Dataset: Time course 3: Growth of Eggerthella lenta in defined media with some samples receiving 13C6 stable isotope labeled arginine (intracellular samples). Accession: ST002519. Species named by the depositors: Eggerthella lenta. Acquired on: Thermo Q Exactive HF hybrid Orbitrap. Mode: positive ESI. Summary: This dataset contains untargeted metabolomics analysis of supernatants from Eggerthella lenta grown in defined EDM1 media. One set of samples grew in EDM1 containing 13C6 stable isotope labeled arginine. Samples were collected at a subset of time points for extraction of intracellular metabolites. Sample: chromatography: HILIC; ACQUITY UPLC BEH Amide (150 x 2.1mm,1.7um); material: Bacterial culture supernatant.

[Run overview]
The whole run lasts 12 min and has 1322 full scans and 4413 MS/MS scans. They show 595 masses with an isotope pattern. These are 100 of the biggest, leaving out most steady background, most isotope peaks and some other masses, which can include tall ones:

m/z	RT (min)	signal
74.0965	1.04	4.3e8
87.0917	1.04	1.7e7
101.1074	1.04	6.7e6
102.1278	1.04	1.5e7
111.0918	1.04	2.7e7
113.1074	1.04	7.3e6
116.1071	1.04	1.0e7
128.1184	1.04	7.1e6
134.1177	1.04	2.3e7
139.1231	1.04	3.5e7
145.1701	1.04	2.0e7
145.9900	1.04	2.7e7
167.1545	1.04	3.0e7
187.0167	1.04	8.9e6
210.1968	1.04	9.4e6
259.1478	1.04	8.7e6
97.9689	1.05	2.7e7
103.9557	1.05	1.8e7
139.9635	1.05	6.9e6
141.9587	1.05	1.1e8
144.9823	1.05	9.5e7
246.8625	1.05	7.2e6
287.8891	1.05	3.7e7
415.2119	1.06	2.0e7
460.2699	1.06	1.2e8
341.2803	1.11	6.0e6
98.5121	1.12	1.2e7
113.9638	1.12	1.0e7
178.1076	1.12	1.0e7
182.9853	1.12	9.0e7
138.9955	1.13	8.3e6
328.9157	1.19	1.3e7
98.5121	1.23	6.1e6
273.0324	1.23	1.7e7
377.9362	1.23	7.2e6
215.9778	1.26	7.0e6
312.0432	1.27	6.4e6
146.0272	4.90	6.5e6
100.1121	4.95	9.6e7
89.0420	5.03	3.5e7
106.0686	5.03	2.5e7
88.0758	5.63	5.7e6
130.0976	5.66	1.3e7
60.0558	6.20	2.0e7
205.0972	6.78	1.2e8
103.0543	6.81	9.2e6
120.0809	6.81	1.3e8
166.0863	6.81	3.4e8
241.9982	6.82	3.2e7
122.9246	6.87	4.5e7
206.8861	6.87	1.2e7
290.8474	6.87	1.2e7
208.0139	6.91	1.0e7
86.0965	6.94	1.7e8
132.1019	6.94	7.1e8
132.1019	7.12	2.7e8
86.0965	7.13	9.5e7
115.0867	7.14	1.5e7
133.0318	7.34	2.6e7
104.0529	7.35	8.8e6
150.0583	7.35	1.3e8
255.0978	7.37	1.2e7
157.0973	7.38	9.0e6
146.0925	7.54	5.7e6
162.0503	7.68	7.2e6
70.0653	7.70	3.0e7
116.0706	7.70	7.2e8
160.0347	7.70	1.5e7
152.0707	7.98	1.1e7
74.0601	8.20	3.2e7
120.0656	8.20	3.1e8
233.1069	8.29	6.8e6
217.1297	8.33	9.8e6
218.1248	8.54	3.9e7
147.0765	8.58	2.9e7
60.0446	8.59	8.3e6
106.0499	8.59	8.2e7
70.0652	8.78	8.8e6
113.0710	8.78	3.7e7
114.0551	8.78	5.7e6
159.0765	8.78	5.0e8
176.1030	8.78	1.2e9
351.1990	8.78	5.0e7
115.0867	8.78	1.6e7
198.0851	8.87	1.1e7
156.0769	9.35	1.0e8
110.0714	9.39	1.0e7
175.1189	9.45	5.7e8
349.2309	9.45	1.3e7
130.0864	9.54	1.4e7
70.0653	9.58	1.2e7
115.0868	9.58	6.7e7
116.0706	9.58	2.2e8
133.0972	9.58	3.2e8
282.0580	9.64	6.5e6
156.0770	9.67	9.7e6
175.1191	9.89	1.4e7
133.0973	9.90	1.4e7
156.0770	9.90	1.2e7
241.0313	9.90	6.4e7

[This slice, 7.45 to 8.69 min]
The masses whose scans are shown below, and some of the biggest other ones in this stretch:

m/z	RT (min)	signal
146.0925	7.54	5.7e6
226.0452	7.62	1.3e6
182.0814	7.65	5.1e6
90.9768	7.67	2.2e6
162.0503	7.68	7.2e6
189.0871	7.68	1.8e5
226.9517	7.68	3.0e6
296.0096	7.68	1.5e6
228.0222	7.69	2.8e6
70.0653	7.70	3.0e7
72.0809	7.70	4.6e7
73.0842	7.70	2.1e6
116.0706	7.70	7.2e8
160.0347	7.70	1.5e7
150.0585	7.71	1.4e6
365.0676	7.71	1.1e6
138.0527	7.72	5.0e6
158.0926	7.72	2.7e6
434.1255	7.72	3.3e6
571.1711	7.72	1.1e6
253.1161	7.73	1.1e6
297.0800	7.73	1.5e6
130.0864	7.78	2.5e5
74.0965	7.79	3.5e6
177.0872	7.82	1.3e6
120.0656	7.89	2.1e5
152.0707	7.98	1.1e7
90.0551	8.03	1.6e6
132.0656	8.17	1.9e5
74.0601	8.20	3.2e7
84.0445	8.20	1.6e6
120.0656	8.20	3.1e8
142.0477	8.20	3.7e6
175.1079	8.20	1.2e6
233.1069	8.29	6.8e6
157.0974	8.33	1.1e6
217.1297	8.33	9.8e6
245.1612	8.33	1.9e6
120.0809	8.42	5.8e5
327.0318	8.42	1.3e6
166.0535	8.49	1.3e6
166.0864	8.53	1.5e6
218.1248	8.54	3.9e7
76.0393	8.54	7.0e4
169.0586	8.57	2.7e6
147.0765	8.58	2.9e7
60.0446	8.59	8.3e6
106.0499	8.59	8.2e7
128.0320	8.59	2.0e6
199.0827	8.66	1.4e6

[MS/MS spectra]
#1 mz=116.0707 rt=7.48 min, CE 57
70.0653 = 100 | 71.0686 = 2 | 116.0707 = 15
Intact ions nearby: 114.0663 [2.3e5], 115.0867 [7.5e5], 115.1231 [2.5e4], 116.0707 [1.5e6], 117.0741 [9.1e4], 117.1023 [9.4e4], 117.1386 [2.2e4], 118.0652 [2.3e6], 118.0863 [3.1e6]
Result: C5H9NO2, seen as [M+H]+; assigned to Proline, O=C(O)C1CCCN1. Estimated probability 0.92. Likely class: Carboxylic acids and derivatives.
Candidates for C5H9NO2 [M+H]+, with the chance of each:
- Proline, O=C(O)C1CCCN1 92%
- something else 8%
Assigned peaks:
- m/z 116.0707 precursor
- m/z 70.0653 C4H8N+ pyrrolinium (proline/pyrrolidine immonium)

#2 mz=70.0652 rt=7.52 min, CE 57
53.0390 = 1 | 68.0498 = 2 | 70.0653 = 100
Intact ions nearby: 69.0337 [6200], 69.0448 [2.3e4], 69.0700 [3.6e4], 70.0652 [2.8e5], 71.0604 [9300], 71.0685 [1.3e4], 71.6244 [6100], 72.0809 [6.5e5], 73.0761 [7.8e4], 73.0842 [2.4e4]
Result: Appears at about the same time as scan 1, which has this ion among its fragments, so it may be a piece formed before the scan. Without that clue: The ion is C4H8N+. Possibly formed in the source.

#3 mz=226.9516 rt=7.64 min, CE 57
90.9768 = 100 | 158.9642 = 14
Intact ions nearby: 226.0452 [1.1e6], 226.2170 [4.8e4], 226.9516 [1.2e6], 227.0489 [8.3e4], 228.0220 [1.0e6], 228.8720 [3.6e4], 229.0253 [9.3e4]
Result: Likely salt cluster ion. Estimated probability 0.97.

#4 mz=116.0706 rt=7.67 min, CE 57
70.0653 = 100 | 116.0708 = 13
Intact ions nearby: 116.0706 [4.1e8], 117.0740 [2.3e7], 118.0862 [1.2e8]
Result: [M+H]+ of C5H9NO2, probably Proline, O=C(O)C1CCCN1. Estimated probability 0.86. Likely class: Carboxylic acids and derivatives. This scan alone may not settle the call.
Candidates for C5H9NO2 [M+H]+, with the chance of each:
- Proline, O=C(O)C1CCCN1 86%
- something else 14%
Assigned peaks:
- m/z 116.0708 precursor
- m/z 70.0653 C4H8N+ pyrrolinium (proline/pyrrolidine immonium)

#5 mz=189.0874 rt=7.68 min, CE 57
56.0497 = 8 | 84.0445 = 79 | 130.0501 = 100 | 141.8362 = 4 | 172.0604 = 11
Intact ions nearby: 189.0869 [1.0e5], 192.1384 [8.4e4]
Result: Tentatively Aceglutamide, CC(=O)NC(CCC(N)=O)C(=O)O (C7H12N2O4, [M+H]+). Estimated probability 0.68. Likely class: Carboxylic acids and derivatives.
Candidates for C7H12N2O4 [M+H]+, with the chance of each:
- Aceglutamide, CC(=O)NC(CCC(N)=O)C(=O)O 68%
- something else 32%
Assigned peaks:
- m/z 172.0604 C7H10NO4+ (loss of NH3)
- m/z 130.0501 C5H8NO3+ (loss of C2H5NO)
- m/z 84.0445 C4H6NO+ (loss of C3H7NO3)
- m/z 56.0497 C3H6N+ (loss of C4H7NO4)

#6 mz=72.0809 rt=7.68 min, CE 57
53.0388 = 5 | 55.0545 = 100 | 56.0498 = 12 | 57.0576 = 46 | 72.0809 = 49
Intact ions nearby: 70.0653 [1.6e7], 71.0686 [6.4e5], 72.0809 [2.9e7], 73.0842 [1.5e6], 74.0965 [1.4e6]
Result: Ion C4H10N+, likely [M+H]+ of C4H9N; structure open. Estimated probability 0.91.
Candidates, with the chance of each:
- Pyrrolidine, C1CCNC1 as [M+H]+ 24%
- 1-amino-2-methylpropan-2-ol, CC(C)(O)CN as [M+H-H2O]+ 5%
- something else 71%
Assigned peaks:
- m/z 72.0809 precursor
- m/z 56.0498 C3H6N+ (loss of CH4)
- m/z 55.0545 C4H7+ (loss of NH3)

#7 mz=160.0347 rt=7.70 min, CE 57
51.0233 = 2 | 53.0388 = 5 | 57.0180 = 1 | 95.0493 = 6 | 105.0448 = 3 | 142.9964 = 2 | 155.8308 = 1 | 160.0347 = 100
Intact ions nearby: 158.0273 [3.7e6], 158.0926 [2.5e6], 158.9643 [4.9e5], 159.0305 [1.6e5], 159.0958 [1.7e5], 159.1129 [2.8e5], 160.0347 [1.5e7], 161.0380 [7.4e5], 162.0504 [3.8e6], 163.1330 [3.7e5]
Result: This mass peaks at the same time as that of scan 1, and the two masses fit one molecule, C5H9NO2, as [M+H]+ there and [M+2Na-H]+ here. Going by this scan only: No formula scored well. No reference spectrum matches.

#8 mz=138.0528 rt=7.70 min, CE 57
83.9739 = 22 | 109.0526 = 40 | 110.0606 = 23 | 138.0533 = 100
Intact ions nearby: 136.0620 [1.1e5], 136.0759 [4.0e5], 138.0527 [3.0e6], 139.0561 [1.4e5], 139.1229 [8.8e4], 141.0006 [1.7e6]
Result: This mass peaks at the same time as that of scan 1, and together they fit one molecule, C5H9NO2, as [M+H]+ there and [M+Na]+ here. The ion is then C5H9NNaO2+.

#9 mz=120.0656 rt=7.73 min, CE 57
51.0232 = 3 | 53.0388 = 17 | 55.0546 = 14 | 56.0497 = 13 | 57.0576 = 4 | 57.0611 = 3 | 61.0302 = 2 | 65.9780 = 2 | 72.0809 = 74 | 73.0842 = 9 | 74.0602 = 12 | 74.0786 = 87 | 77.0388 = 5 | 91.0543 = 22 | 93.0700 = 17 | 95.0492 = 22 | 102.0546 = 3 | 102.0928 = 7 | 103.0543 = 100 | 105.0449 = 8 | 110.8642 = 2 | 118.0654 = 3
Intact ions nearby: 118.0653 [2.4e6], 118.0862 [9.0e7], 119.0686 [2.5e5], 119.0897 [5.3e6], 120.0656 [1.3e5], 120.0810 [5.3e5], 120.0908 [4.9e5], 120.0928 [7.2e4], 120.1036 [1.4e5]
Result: The ion is C4H10NO3+. Some main peaks are unassigned, so the spectrum may be mixed. The spectrum may be mixed.

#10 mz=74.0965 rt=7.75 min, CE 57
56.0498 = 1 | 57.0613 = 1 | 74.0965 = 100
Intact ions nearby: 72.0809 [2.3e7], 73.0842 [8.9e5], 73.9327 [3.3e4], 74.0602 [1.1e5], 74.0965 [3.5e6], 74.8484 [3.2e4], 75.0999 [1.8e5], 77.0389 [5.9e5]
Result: The ion is C4H12N+. This scan alone may not settle the call.

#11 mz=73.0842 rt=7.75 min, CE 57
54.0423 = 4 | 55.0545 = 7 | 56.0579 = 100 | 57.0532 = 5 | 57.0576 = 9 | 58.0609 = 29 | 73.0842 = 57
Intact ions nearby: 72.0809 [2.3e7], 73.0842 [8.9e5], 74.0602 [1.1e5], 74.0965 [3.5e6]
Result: The ion is C4H10N+. The selected precursor is its M+1 isotope peak.

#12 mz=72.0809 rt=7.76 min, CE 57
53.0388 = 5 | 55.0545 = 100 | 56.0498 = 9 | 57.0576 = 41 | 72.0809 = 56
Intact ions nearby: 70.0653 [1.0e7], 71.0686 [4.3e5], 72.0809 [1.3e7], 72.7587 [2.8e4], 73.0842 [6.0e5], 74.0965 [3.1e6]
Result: Ion C4H10N+, likely [M+H]+ of C4H9N; structure open. Estimated probability 0.92.
Candidates, with the chance of each:
- Pyrrolidine, C1CCNC1 as [M+H]+ 25%
- 1-amino-2-methylpropan-2-ol, CC(C)(O)CN as [M+H-H2O]+ 5%
- something else 70%
Assigned peaks:
- m/z 72.0809 precursor
- m/z 56.0498 C3H6N+ (loss of CH4)
- m/z 55.0545 C4H7+ (loss of NH3)

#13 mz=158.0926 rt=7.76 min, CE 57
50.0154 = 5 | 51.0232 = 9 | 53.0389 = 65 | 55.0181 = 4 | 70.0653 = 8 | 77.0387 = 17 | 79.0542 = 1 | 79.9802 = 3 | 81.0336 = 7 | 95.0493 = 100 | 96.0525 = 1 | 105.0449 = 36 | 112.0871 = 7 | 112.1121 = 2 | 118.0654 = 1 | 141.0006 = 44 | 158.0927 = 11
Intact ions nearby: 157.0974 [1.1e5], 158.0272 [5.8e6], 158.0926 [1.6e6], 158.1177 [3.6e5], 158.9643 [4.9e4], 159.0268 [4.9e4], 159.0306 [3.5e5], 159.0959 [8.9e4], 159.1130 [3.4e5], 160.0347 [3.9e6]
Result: Ion C6H12N3O2+, likely [M+H]+ of C6H11N3O2; structure open. The spectrum may be mixed.

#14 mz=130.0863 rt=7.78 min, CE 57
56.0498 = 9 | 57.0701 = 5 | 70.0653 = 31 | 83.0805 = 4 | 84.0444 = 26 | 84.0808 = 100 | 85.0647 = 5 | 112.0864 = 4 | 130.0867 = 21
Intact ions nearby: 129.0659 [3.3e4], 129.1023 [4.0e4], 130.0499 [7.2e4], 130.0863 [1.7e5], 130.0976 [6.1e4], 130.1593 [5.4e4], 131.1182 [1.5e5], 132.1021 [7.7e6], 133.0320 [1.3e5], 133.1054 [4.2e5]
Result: Tentatively Pipecolic acid, O=C(O)C1CCCCN1 (C6H11NO2, [M+H]+). Estimated probability 0.68. Likely class: Carboxylic acids and derivatives. The spectrum may be mixed.
Candidates for C6H11NO2 [M+H]+, with the chance of each:
- Pipecolic acid, O=C(O)C1CCCCN1 68%
- something else 32%
Assigned peaks:
- m/z 130.0867 precursor
- m/z 85.0647 C5H9O+ (loss of CH3NO)
- m/z 84.0808 C5H10N+ (loss of CH2O2)
- m/z 84.0444 C4H6NO+ (loss of C2H6O)
- m/z 70.0653 C4H8N+ (loss of C2H4O2)
- m/z 57.0701 C4H9+ (loss of C2H3NO2)
- m/z 56.0498 C3H6N+ (loss of C3H6O2)

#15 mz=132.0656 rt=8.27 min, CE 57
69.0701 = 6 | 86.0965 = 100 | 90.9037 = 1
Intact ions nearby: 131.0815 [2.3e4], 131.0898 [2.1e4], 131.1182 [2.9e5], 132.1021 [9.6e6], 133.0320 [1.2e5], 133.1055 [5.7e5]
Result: Tentative composition C5H10NO3+. Some main peaks are unassigned, so the spectrum may be mixed. The spectrum may be mixed.

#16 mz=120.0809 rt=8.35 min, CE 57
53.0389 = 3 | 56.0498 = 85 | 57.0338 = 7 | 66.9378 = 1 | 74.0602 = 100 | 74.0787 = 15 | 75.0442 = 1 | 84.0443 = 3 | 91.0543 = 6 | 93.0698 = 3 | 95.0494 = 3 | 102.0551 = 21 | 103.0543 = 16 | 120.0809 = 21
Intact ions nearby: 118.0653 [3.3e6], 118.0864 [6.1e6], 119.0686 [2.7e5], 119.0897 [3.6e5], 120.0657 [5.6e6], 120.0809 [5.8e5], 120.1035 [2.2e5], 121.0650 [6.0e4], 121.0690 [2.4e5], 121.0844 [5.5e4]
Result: The ion is C8H10N+. Possibly formed in the source. The spectrum may be mixed.

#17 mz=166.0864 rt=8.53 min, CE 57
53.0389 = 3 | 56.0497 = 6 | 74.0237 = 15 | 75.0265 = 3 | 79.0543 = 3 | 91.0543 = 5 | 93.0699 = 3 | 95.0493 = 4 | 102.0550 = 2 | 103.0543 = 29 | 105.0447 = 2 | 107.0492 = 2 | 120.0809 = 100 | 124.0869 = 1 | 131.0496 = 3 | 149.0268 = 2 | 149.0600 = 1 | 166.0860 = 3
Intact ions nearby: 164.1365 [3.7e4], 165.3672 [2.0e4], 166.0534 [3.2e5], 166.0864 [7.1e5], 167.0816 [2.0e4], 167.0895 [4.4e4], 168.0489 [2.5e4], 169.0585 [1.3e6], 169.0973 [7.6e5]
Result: Neutral formula C9H11NO2 ([M+H]+); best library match Phenylalanine, SMILES NC(Cc1ccccc1)C(=O)O. (Carboxylic acids and derivatives).
Assigned peaks:
- m/z 166.0860 precursor
- m/z 120.0809 C8H10N+ (loss of CH2O2)
- m/z 107.0492 C7H7O+ (loss of C2H5NO)
- m/z 103.0543 C8H7+ (loss of CH5NO2)
- m/z 95.0493 C6H7O+ (loss of C3H5NO)
- m/z 93.0699 C7H9+ (loss of C2H3NO2)
- m/z 91.0543 C7H7+ (loss of C2H5NO2)
- m/z 79.0543 C6H7+ (loss of C3H5NO2)
- m/z 53.0389 C4H5+ (loss of C5H7NO2)

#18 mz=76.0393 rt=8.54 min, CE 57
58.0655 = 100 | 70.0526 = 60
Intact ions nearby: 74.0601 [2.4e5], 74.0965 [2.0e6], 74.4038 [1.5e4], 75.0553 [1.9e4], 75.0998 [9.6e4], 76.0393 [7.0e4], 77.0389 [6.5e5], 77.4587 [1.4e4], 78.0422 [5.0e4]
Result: Tentative composition C2H6NO2+. This scan alone may not settle the call.

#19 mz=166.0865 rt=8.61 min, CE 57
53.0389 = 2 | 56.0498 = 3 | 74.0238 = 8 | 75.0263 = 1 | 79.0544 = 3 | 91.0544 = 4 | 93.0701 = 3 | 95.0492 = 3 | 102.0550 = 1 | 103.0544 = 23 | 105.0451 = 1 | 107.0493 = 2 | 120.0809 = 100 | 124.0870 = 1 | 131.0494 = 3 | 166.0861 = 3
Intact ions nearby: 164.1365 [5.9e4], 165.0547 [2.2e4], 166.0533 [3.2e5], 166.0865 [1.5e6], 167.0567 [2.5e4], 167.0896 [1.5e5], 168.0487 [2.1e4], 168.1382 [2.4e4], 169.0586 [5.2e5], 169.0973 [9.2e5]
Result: C9H11NO2, seen as [M+H]+. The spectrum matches Phenylalanine, NC(Cc1ccccc1)C(=O)O (MSI level 2). A positional isomer or stereoisomer could give the same spectrum.
Assigned peaks:
- m/z 166.0861 precursor
- m/z 131.0494 C9H7O+ (loss of H2O + NH3)
- m/z 120.0809 C8H10N+ (loss of CH2O2)
- m/z 107.0493 C7H7O+ (loss of C2H5NO)
- m/z 103.0544 C8H7+ (loss of CH5NO2)
- m/z 93.0701 C7H9+ (loss of C2H3NO2)
- m/z 91.0544 C7H7+ (loss of C2H5NO2)
- m/z 79.0544 C6H7+ (loss of C3H5NO2)

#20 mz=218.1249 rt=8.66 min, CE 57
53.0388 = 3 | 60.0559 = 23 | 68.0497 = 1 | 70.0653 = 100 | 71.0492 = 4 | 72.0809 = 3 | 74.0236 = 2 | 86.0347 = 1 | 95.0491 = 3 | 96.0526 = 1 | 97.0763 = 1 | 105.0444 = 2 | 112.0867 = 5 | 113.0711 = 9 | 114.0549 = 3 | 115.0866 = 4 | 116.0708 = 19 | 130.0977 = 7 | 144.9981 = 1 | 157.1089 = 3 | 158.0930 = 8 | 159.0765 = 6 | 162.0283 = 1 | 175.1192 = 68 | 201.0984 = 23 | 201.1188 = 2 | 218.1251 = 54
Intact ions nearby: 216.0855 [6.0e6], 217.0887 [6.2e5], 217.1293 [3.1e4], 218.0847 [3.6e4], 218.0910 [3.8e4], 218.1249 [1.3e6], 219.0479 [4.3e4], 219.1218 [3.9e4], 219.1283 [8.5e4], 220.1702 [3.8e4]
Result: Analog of Valylarginine (CC(C)C(N)C(=O)NC(CCCN=C(N)N)C(=O)O); mass difference -56.0626, -C4H8. Likely C7H15N5O3, observed as [M+H]+. The scaffold is a hypothesis.
Assigned peaks:
- m/z 218.1251 precursor
- m/z 201.0984 C7H13N4O3+ (loss of NH3)
- m/z 175.1192 C6H15N4O2+ (loss of HNCO)
- m/z 159.0765 C6H11N2O3+ (loss of CH5N3)
- m/z 158.0930 C6H12N3O2+ (loss of CH4N2O)
- m/z 157.1089 C6H13N4O+ (loss of CH3NO2)
- m/z 130.0977 C5H12N3O+ (loss of C2H4N2O2)
- m/z 116.0708 C5H10NO2+ (loss of C2H6N4O)
- m/z 115.0866 C5H11N2O+ (loss of C2H5N3O2)
- m/z 113.0711 C5H9N2O+ (loss of C2H7N3O2)
- m/z 112.0867 C5H10N3+ (loss of C2H6N2O3)
- m/z 72.0809 C4H10N+ (loss of C3H6N4O3)
- m/z 70.0653 C4H8N+ (loss of C3H8N4O3)

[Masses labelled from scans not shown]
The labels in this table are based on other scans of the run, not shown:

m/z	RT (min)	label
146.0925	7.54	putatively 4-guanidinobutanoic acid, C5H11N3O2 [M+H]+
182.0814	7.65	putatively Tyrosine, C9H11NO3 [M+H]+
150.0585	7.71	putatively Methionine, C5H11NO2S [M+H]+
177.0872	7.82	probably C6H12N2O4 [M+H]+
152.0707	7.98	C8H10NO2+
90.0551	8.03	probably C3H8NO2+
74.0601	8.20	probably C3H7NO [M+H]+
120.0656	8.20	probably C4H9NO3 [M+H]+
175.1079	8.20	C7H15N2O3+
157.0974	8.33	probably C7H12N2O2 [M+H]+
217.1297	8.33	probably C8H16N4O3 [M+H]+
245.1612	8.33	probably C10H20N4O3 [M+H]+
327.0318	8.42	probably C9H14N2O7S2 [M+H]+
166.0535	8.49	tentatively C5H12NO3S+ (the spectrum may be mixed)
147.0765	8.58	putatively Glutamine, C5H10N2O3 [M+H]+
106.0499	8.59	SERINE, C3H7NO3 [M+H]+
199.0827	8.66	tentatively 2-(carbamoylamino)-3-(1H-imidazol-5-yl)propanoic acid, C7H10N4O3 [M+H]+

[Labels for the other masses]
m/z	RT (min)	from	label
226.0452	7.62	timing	probably [M+2Na-H]+ of the molecule that gives 182.0814 (putatively Tyrosine)
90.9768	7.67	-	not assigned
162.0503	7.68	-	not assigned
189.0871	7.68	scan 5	tentatively Aceglutamide, C7H12N2O4 [M+H]+
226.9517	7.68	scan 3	probably a salt cluster ion
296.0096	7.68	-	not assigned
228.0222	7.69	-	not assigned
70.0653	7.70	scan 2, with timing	C4H8N+, probably an in-source fragment of the molecule that gives 116.0706 (Proline)
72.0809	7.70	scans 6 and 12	probably C4H9N [M+H]+
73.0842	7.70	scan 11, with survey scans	probably an isotope peak of 72.0809
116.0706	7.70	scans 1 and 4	Proline, C5H9NO2 [M+H]+
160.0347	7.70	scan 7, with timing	probably [M+2Na-H]+ of the molecule that gives 116.0706 (Proline)
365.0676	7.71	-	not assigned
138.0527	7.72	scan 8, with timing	probably [M+Na]+ of the molecule that gives 116.0706 (Proline)
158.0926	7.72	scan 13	probably C6H11N3O2 [M+H]+ (the spectrum may be mixed)
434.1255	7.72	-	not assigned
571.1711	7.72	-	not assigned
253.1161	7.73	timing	probably [2M+Na]+ of the molecule that gives 116.0706 (Proline)
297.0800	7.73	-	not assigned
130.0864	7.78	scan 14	tentatively Pipecolic acid, C6H11NO2 [M+H]+ (the spectrum may be mixed)
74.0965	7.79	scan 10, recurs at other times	probably C4H12N+ (perhaps background, or a peak's tail)
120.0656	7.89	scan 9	probably C4H10NO3+ (the spectrum may be mixed)
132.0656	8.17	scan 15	tentatively C5H10NO3+ (the spectrum may be mixed)
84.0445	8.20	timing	probably [M+H-2H2O]+ of the molecule that gives 120.0656 (C4H9NO3)
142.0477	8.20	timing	probably [M+Na]+ of the molecule that gives 120.0656 (C4H9NO3)
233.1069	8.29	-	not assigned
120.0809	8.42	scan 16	probably C8H10N+ (the spectrum may be mixed)
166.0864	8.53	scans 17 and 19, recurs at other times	putatively Phenylalanine, C9H11NO2 [M+H]+ (perhaps background, or a peak's tail)
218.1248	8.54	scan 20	probably C7H15N5O3 [M+H]+
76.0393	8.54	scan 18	tentatively C2H6NO2+
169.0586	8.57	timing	probably [M+Na]+ of the molecule that gives 147.0765 (putatively Glutamine)
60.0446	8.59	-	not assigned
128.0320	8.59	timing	probably [M+Na]+ of the molecule that gives 106.0499 (SERINE)

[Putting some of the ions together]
- At 7.65 min, 2 masses probably come from one molecule, putatively Tyrosine (C9H11NO3): 182.0814 [M+H]+ and 226.0452 [M+2Na-H]+.
- At 7.70 min, 5 masses probably come from one molecule, Proline (C5H9NO2): 116.0706 [M+H]+, 138.0527 [M+Na]+, 160.0347 [M+2Na-H]+, 253.1161 [2M+Na]+ and 70.0653 fragment.
- At 8.20 min, 3 masses probably come from one molecule, C4H9NO3: 120.0656 [M+H]+, 142.0477 [M+Na]+ and 84.0445 [M+H-2H2O]+.
- At 8.58 min, 2 masses probably come from one molecule, putatively Glutamine (C5H10N2O3): 147.0765 [M+H]+ and 169.0586 [M+Na]+.
- At 8.59 min, 2 masses probably come from one molecule, SERINE (C3H7NO3): 106.0499 [M+H]+ and 128.0320 [M+Na]+.